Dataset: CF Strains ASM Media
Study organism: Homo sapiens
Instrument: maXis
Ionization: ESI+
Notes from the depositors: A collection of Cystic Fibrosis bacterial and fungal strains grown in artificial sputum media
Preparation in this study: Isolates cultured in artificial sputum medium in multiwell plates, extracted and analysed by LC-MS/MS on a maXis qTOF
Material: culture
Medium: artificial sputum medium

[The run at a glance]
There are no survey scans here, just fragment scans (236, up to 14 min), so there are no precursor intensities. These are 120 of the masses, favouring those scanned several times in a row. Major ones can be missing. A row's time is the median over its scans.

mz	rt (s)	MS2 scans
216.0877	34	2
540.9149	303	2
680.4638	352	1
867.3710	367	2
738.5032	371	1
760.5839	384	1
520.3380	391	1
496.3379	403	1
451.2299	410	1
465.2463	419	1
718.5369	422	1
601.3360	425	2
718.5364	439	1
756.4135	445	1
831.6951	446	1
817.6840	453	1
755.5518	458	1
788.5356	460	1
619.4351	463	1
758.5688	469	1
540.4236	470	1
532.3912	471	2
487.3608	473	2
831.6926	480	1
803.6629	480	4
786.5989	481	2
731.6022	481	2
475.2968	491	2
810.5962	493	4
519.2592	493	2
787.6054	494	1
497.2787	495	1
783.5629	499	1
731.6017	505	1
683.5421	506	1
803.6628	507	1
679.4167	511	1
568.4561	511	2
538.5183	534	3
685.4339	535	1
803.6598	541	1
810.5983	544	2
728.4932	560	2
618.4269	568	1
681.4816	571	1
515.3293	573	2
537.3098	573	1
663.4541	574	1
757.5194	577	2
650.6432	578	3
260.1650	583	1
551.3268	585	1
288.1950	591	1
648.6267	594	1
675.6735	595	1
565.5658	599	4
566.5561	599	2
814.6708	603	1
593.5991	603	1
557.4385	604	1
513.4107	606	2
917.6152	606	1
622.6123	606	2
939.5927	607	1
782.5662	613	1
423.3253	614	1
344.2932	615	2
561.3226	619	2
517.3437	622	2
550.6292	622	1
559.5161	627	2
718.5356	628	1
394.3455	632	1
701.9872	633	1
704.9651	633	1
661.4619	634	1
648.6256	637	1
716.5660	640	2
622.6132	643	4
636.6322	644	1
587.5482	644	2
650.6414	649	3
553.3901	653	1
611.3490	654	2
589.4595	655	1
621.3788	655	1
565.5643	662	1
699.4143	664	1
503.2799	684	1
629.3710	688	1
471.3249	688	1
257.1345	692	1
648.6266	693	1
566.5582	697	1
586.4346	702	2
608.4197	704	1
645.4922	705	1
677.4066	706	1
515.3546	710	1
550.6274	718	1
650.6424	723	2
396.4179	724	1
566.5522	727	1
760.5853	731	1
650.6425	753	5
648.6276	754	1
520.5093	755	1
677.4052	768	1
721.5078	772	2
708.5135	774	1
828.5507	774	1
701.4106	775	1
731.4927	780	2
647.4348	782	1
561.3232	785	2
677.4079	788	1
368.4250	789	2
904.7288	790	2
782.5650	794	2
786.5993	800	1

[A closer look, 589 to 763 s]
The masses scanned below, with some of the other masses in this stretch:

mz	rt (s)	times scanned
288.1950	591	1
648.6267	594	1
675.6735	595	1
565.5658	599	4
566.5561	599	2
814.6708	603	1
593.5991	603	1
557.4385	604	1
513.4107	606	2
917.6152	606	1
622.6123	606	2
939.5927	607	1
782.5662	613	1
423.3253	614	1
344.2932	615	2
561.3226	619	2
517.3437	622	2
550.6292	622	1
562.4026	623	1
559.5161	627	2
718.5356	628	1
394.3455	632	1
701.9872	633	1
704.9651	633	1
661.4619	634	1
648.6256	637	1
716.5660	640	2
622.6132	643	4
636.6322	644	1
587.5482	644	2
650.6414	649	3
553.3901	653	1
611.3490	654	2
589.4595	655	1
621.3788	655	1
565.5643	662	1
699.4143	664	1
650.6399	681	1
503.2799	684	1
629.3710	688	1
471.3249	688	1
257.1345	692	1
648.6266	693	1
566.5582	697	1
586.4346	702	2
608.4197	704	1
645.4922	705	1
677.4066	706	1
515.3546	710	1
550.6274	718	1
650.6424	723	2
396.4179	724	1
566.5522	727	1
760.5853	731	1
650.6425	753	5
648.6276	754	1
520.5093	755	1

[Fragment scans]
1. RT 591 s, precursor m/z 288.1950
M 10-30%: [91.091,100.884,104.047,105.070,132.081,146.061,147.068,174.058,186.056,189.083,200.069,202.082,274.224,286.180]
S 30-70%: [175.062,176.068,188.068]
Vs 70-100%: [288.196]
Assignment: Composition C18H26NO2+; not identified further.

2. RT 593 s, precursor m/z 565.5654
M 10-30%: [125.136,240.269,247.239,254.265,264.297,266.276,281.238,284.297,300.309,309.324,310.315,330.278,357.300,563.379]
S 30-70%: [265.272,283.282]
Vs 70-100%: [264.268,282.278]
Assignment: Ion formula probably C36H73N2O2+. This scan alone may not settle the call.

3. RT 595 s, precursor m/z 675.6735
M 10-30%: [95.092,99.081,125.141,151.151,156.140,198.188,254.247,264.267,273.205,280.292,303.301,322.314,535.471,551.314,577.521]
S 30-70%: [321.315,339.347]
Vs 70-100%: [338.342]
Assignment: Composition C44H87N2O2+; not identified further. This scan alone may not settle the call.

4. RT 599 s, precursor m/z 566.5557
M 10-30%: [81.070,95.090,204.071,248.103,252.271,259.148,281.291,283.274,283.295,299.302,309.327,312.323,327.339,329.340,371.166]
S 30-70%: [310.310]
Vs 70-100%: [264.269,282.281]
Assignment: Ion formula probably C36H72NO3+. This scan alone may not settle the call.

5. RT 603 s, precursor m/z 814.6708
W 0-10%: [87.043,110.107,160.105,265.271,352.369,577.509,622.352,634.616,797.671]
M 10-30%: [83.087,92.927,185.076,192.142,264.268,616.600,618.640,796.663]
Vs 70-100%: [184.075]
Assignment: Ion formula probably C47H93NO7P+. Estimated probability 0.57.
Assigned peaks:
- 83.087 = C6H11+
- 87.043 = C4H7O2+
- 184.075 = C12H10NO+
- 264.268 = C18H34N+
- 616.600 = C41H78NO2+ loss of C6H15O5P
- 634.616 = C41H80NO3+ loss of C6H13O4P
- 796.663 = C47H91NO6P+ loss of H2O

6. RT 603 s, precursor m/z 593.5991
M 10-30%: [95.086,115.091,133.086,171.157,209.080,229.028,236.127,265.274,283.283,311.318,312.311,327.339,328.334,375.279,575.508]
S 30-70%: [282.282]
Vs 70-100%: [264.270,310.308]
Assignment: Ion formula probably C38H77N2O2+.

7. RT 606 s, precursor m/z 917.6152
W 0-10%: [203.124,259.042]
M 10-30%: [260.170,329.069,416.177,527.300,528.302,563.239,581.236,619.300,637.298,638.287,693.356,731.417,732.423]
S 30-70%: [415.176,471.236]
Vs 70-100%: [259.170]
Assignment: Tentatively CC(C)(C)c1cc(CCC(=O)OCC(CO)(COC(=O)CCc2cc(C(C)(C)C)c(O)c(C(C)(C)C)c2)COC(=O)CCc2cc(C(C)(C)C)c(O)c(C(C)(C)C)c2)cc(C(C)(C)C)c1O (C56H84O10, [M+H]+). This scan alone may not settle the call. Estimated probability 0.68.
Assigned peaks:
- 259.170 = C17H23O2+
- 415.176 = C23H27O7+
- 471.236 = C27H35O7+
- 527.300 = C31H43O7+
- 581.236 = C32H37O10+
- 637.298 = C36H45O10+
- 731.417 = C44H59O9+ loss of C12H26O
Ranked candidates for C56H84O10 [M+H]+:
- 68% CC(C)(C)c1cc(CCC(=O)OCC(CO)(COC(=O)CCc2cc(C(C)(C)C)c(O)c(C(C)(C)C)c2)COC(=O)CCc2cc(C(C)(C)C)c(O)c(C(C)(C)C)c2)cc(C(C)(C)C)c1O
- 32% something else

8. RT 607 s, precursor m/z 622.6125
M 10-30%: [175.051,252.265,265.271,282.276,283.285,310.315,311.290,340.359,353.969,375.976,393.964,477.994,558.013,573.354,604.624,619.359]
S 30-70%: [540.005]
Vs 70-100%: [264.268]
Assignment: The fragments point to ceramide: Cer 18:1;O2/22:0, C40H79NO3, [M+H]+. Double-bond positions are not determined.
Assigned peaks:
- 264.268 = C18H34N+
- 340.359 = C22H46NO+

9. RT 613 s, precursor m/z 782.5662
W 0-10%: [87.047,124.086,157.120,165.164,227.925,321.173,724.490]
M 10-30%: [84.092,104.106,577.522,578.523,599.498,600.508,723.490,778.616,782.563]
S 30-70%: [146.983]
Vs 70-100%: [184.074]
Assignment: Ion formula probably C42H82NNaO8P+. Estimated probability 0.74. Class: Glycerophospholipids.
Assigned peaks:
- 104.106 = C5H14NO+
- 146.983 = C4H4O4P+
- 165.164 = C12H21+
- 723.490 = C39H73NaO8P+ loss of C3H9N
- 782.563 = precursor

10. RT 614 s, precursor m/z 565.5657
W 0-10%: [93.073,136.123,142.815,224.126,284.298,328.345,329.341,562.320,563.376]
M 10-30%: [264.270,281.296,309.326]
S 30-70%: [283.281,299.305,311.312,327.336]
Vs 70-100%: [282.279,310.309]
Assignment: Ion C36H73N2O2+, likely [M+H]+ of C36H72N2O2; structure open. Estimated probability 0.79.
Assigned peaks:
- 264.270 = C18H34N+
- 281.296 = C18H37N2+
- 282.279 = C18H36NO+
- 299.305 = C18H39N2O+
- 309.326 = C20H41N2+
- 310.309 = C20H40NO+
- 327.336 = C20H43N2O+
Ranked candidates for C36H72N2O2 [M+H]+:
- 29% N-[2-(hexadecanoylamino)ethyl]octadecanamide, CCCCCCCCCCCCCCCCCC(=O)NCCNC(=O)CCCCCCCCCCCCCCC
- 11% N-[4-(hexadecanoylamino)butyl]hexadecanamide, CCCCCCCCCCCCCCCC(=O)NCCCCNC(=O)CCCCCCCCCCCCCCC
- 60% something else

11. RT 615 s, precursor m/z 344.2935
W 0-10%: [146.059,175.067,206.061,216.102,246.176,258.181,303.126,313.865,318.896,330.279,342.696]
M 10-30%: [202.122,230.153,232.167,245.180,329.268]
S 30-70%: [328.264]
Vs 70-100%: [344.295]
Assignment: Ion formula probably C23H38NO+. This scan alone may not settle the call.

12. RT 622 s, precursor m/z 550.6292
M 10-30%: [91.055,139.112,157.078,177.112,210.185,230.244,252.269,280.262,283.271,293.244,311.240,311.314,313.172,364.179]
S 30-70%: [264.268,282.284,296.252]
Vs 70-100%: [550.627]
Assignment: Ion formula probably C38H80N+. Some main peaks are unassigned, so the spectrum may be mixed.

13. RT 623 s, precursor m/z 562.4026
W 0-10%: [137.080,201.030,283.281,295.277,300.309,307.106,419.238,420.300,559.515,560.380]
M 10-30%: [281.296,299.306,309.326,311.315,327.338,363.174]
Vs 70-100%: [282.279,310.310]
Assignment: Ion formula probably C33H57NO4P+. Estimated probability 0.52.
Assigned peaks:
- 282.279 = C18H36NO+
- 310.310 = C20H40NO+
- 363.174 = C20H28O4P+ loss of C13H29N
Ranked candidates for C33H53O4P [M+NH4]+:
- 12% bis(2,4-ditert-butylphenyl) pentyl phosphate, CCCCCOP(=O)(Oc1ccc(C(C)(C)C)cc1C(C)(C)C)Oc1ccc(C(C)(C)C)cc1C(C)(C)C
- 88% something else

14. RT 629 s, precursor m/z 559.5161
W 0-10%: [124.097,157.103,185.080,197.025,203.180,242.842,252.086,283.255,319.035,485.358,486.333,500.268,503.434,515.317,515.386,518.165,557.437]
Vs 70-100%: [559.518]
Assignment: Ion formula probably C34H68N2NaO2+. Another ion of the same compound would help confirm this.

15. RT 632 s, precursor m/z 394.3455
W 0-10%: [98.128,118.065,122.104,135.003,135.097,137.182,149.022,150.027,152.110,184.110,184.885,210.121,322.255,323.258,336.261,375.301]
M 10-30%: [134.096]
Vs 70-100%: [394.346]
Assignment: Ion formula probably C28H44N+.

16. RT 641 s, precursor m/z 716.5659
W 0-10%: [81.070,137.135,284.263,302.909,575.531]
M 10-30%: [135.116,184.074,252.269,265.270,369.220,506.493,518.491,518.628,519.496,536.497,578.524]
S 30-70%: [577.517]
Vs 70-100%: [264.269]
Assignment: Ion C40H78NO9+, likely [M+H]+ of C40H77NO9; structure open. Estimated probability 0.97. Class: Sphingolipids.
Assigned peaks:
- 81.070 = C6H9+
- 135.116 = C10H15+
- 252.269 = C17H34N+
- 264.269 = C18H34N+
- 506.493 = C33H64NO2+
- 518.491 = C34H64NO2+ loss of C6H14O7
- 519.496 = C38H63+
- 577.517 = C37H69O4+ loss of C3H9NO5

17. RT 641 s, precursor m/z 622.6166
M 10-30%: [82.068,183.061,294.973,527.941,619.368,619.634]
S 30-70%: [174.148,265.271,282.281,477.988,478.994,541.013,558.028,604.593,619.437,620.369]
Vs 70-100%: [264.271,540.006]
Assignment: [M+H]+ of Cer 18:1;O2/22:0, C40H79NO3 (rule-based lipid annotation).
Assigned peaks:
- 174.148 = C9H20NO2+
- 264.271 = C18H34N+
- 282.281 = C18H36NO+

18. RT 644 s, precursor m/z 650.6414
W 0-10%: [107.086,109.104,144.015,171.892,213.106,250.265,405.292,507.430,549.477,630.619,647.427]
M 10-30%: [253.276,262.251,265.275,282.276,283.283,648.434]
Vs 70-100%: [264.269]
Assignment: Lipid: Cer 18:1;O2/24:0 (C42H83NO3, [M+H]+).
Assigned peaks:
- 107.086 = C8H11+
- 262.251 = C18H32N+
- 264.269 = C18H34N+

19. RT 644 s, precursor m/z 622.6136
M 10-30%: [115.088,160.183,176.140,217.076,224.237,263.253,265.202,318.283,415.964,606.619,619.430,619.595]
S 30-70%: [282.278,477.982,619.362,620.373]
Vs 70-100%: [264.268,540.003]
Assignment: Lipid: Cer 18:1;O2/22:0 (C40H79NO3, [M+H]+). Double-bond positions are not determined.
Assigned peaks:
- 224.237 = C15H30N+
- 264.268 = C18H34N+
- 282.278 = C18H36NO+

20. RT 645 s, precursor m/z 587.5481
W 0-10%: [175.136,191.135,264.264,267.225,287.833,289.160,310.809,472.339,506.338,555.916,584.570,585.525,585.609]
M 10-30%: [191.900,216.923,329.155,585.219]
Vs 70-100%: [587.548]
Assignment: Ion formula probably C36H72N2NaO2+. Another ion of the same compound would help confirm this.

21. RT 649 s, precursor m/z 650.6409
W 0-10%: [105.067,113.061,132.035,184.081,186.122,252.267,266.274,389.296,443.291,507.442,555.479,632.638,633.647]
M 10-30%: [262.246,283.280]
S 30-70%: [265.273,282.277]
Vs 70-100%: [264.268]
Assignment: Ion C42H84NO3+, likely [M+H]+ of C42H83NO3; structure open. Estimated probability 0.74. Class: Sphingolipids.
Assigned peaks:
- 113.061 = C6H9O2+
- 252.267 = C17H34N+
- 264.268 = C18H34N+
- 282.277 = C18H36NO+
- 632.638 = C42H82NO2+ loss of H2O

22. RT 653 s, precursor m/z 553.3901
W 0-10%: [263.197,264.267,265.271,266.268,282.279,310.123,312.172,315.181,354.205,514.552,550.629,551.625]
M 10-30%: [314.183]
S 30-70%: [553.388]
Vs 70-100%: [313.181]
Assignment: Ion formula probably C30H58NaO5S+. Estimated probability 0.67.
Assigned peaks:
- 263.197 = C15H28NaO2+
- 553.388 = precursor
Ranked candidates for C30H58O5S [M+Na]+:
- 35% Didodecyl 3,3'-sulphinylbispropionate, CCCCCCCCCCCCOC(=O)CC[S+]([O-])CCC(=O)OCCCCCCCCCCCC
- 65% something else

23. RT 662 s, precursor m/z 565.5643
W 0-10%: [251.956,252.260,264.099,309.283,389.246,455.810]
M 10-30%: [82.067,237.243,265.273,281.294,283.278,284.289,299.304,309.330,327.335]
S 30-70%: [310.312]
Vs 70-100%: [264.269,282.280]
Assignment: Tentatively N-[2-(hexadecanoylamino)ethyl]octadecanamide, CCCCCCCCCCCCCCCCCC(=O)NCCNC(=O)CCCCCCCCCCCCCCC or a related isomer (C36H72N2O2, [M+H]+). Estimated probability 0.61.
Assigned peaks:
- 264.269 = C18H34N+
- 281.294 = C18H37N2+
- 282.280 = C18H36NO+
- 299.304 = C18H39N2O+
- 310.312 = C20H40NO+
- 327.335 = C20H43N2O+

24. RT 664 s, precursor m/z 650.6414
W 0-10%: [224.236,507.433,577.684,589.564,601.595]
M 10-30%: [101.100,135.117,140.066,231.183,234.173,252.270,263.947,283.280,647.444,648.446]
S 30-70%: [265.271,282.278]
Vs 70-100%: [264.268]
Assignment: [M+H]+ of Cer 18:1;O2/24:0, C42H83NO3 (rule-based lipid annotation). Double-bond positions are not determined.
Assigned peaks:
- 135.117 = C10H15+
- 224.236 = C15H30N+
- 252.270 = C17H34N+
- 264.268 = C18H34N+
- 282.278 = C18H36NO+
- 601.595 = C41H77O2+

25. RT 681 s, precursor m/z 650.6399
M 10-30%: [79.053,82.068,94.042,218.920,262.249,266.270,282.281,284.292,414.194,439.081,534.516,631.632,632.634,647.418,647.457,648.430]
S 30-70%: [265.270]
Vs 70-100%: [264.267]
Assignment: Composition C42H84NO3+; not identified further. This scan alone may not settle the call. Some main peaks are unassigned, so the spectrum may be mixed.

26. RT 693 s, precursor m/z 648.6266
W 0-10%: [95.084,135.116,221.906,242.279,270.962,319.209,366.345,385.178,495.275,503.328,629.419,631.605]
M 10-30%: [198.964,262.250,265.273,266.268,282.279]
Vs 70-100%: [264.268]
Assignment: Cer 18:1;O2/24:1, C42H81NO3, [M+H]+; ceramide by its class-specific fragments.
Assigned peaks:
- 135.116 = C10H15+
- 264.268 = C18H34N+
- 282.279 = C18H36NO+
- 631.605 = C42H79O3+ loss of NH3

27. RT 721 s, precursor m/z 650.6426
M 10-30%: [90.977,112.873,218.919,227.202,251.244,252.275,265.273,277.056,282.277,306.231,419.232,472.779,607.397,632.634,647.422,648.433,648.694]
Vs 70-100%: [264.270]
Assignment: Fragments are those of a ceramide. Mass fits Cer 18:1;O2/24:0, C42H83NO3, as [M+H]+.
Assigned peaks:
- 227.202 = C14H27O2+
- 264.270 = C18H34N+
- 282.277 = C18H36NO+
- 632.634 = C42H82NO2+ loss of H2O

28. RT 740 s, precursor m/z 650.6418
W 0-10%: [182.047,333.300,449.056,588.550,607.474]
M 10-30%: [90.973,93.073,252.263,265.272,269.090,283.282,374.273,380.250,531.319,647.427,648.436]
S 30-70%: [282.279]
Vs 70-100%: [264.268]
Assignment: Cer 18:1;O2/24:0, C42H83NO3, [M+H]+; ceramide by its class-specific fragments.
Assigned peaks:
- 264.268 = C18H34N+
- 282.279 = C18H36NO+

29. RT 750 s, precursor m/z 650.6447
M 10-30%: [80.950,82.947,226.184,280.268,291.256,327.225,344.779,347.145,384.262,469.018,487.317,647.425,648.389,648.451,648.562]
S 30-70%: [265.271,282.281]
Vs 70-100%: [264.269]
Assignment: Lipid: Cer 18:1;O2/24:0 (C42H83NO3, [M+H]+).
Assigned peaks:
- 264.269 = C18H34N+
- 282.281 = C18H36NO+

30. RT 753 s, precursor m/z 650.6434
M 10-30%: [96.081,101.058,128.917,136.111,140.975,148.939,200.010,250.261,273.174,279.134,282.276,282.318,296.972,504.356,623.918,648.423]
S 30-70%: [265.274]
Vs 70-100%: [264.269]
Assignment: Fragments are those of a ceramide. Mass fits Cer 18:1;O2/24:0, C42H83NO3, as [M+H]+. Double-bond positions are not determined.
Assigned peaks:
- 96.081 = C6H10N+
- 136.111 = C9H14N+
- 264.269 = C18H34N+
- 282.318 = C19H40N+

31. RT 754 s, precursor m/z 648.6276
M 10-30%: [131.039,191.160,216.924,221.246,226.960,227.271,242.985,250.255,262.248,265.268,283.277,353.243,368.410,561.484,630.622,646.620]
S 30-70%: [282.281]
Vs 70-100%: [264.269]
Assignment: The fragments point to ceramide: Cer 18:1;O2/24:1, C42H81NO3, [M+H]+.
Assigned peaks:
- 264.269 = C18H34N+
- 282.281 = C18H36NO+
- 630.622 = C42H80NO2+ loss of H2O

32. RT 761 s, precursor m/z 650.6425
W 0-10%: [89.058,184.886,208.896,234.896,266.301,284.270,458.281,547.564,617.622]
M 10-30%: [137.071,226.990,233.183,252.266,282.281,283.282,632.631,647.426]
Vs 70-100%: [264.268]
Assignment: Lipid: Cer 18:1;O2/24:0 (C42H83NO3, [M+H]+). Double-bond positions are not determined.
Assigned peaks:
- 264.268 = C18H34N+
- 282.281 = C18H36NO+
- 632.631 = C42H82NO2+ loss of H2O

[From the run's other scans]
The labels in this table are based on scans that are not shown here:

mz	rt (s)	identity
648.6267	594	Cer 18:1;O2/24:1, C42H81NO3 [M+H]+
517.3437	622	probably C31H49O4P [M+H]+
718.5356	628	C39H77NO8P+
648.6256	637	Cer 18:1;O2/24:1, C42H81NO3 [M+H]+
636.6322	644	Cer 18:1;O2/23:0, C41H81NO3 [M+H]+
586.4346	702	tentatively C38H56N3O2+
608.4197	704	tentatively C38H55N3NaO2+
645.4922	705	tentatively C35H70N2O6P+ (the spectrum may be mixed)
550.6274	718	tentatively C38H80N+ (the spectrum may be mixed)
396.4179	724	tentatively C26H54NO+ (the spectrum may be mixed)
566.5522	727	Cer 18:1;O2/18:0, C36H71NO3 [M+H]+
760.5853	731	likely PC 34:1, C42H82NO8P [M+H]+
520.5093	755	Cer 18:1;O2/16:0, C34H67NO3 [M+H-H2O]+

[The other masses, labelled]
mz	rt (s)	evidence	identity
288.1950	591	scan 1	probably C18H26NO2+
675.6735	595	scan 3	probably C44H87N2O2+
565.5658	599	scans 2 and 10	probably C36H72N2O2 [M+H]+
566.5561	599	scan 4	tentatively C36H72NO3+
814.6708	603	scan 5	tentatively C47H93NO7P+
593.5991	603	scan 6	tentatively C38H77N2O2+
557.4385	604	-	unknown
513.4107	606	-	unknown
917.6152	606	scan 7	tentatively CC(C)(C)c1cc(CCC(=O)OCC(CO)(COC(=O)CCc2cc(C(C)(C)C)c(O)c(C(C)(C)C)c2)COC(=O)CCc2cc(C(C)(C)C)c(O)c(C(C)(C)C)c2)cc(C(C)(C)C)c1O, C56H84O10 [M+H]+, usually a lab contaminant
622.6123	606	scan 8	Cer 18:1;O2/22:0, C40H79NO3 [M+H]+
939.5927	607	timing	probably [M+Na]+ of the molecule that gives 917.6152 (C56H84O10), usually a lab contaminant
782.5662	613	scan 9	tentatively C42H82NNaO8P+
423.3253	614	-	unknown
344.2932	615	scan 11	tentatively C23H38NO+
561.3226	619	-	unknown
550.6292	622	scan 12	tentatively C38H80N+ (the spectrum may be mixed)
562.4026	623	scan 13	tentatively C33H57NO4P+
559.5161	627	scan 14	tentatively C34H68N2NaO2+
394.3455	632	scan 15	tentatively C28H44N+
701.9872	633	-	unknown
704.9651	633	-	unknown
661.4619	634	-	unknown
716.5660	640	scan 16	probably C40H77NO9 [M+H]+
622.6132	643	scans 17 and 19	Cer 18:1;O2/22:0, C40H79NO3 [M+H]+
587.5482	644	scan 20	tentatively C36H72N2NaO2+
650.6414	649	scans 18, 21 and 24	Cer 18:1;O2/24:0, C42H83NO3 [M+H]+
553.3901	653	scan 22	tentatively C30H58NaO5S+
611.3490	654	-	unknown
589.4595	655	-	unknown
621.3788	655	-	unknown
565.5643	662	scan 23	tentatively N-[2-(hexadecanoylamino)ethyl]octadecanamide or an isomer, C36H72N2O2 [M+H]+, usually a lab contaminant
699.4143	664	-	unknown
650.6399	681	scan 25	probably C42H84NO3+ (the spectrum may be mixed)
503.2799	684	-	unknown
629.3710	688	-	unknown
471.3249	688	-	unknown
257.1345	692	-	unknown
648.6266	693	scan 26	Cer 18:1;O2/24:1, C42H81NO3 [M+H]+
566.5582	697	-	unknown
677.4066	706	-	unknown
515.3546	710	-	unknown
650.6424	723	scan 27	Cer 18:1;O2/24:0, C42H83NO3 [M+H]+
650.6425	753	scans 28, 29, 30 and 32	Cer 18:1;O2/24:0, C42H83NO3 [M+H]+
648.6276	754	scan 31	Cer 18:1;O2/24:1, C42H81NO3 [M+H]+

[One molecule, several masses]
- At 606 s, 2 masses probably come from one molecule, tentatively CC(C)(C)c1cc(CCC(=O)OCC(CO)(COC(=O)CCc2cc(C(C)(C)C)c(O)c(C(C)(C)C)c2)COC(=O)CCc2cc(C(C)(C)C)c(O)c(C(C)(C)C)c2)cc(C(C)(C)C)c1O (C56H84O10), usually a lab contaminant: 917.6152 [M+H]+ and 939.5927 [M+Na]+.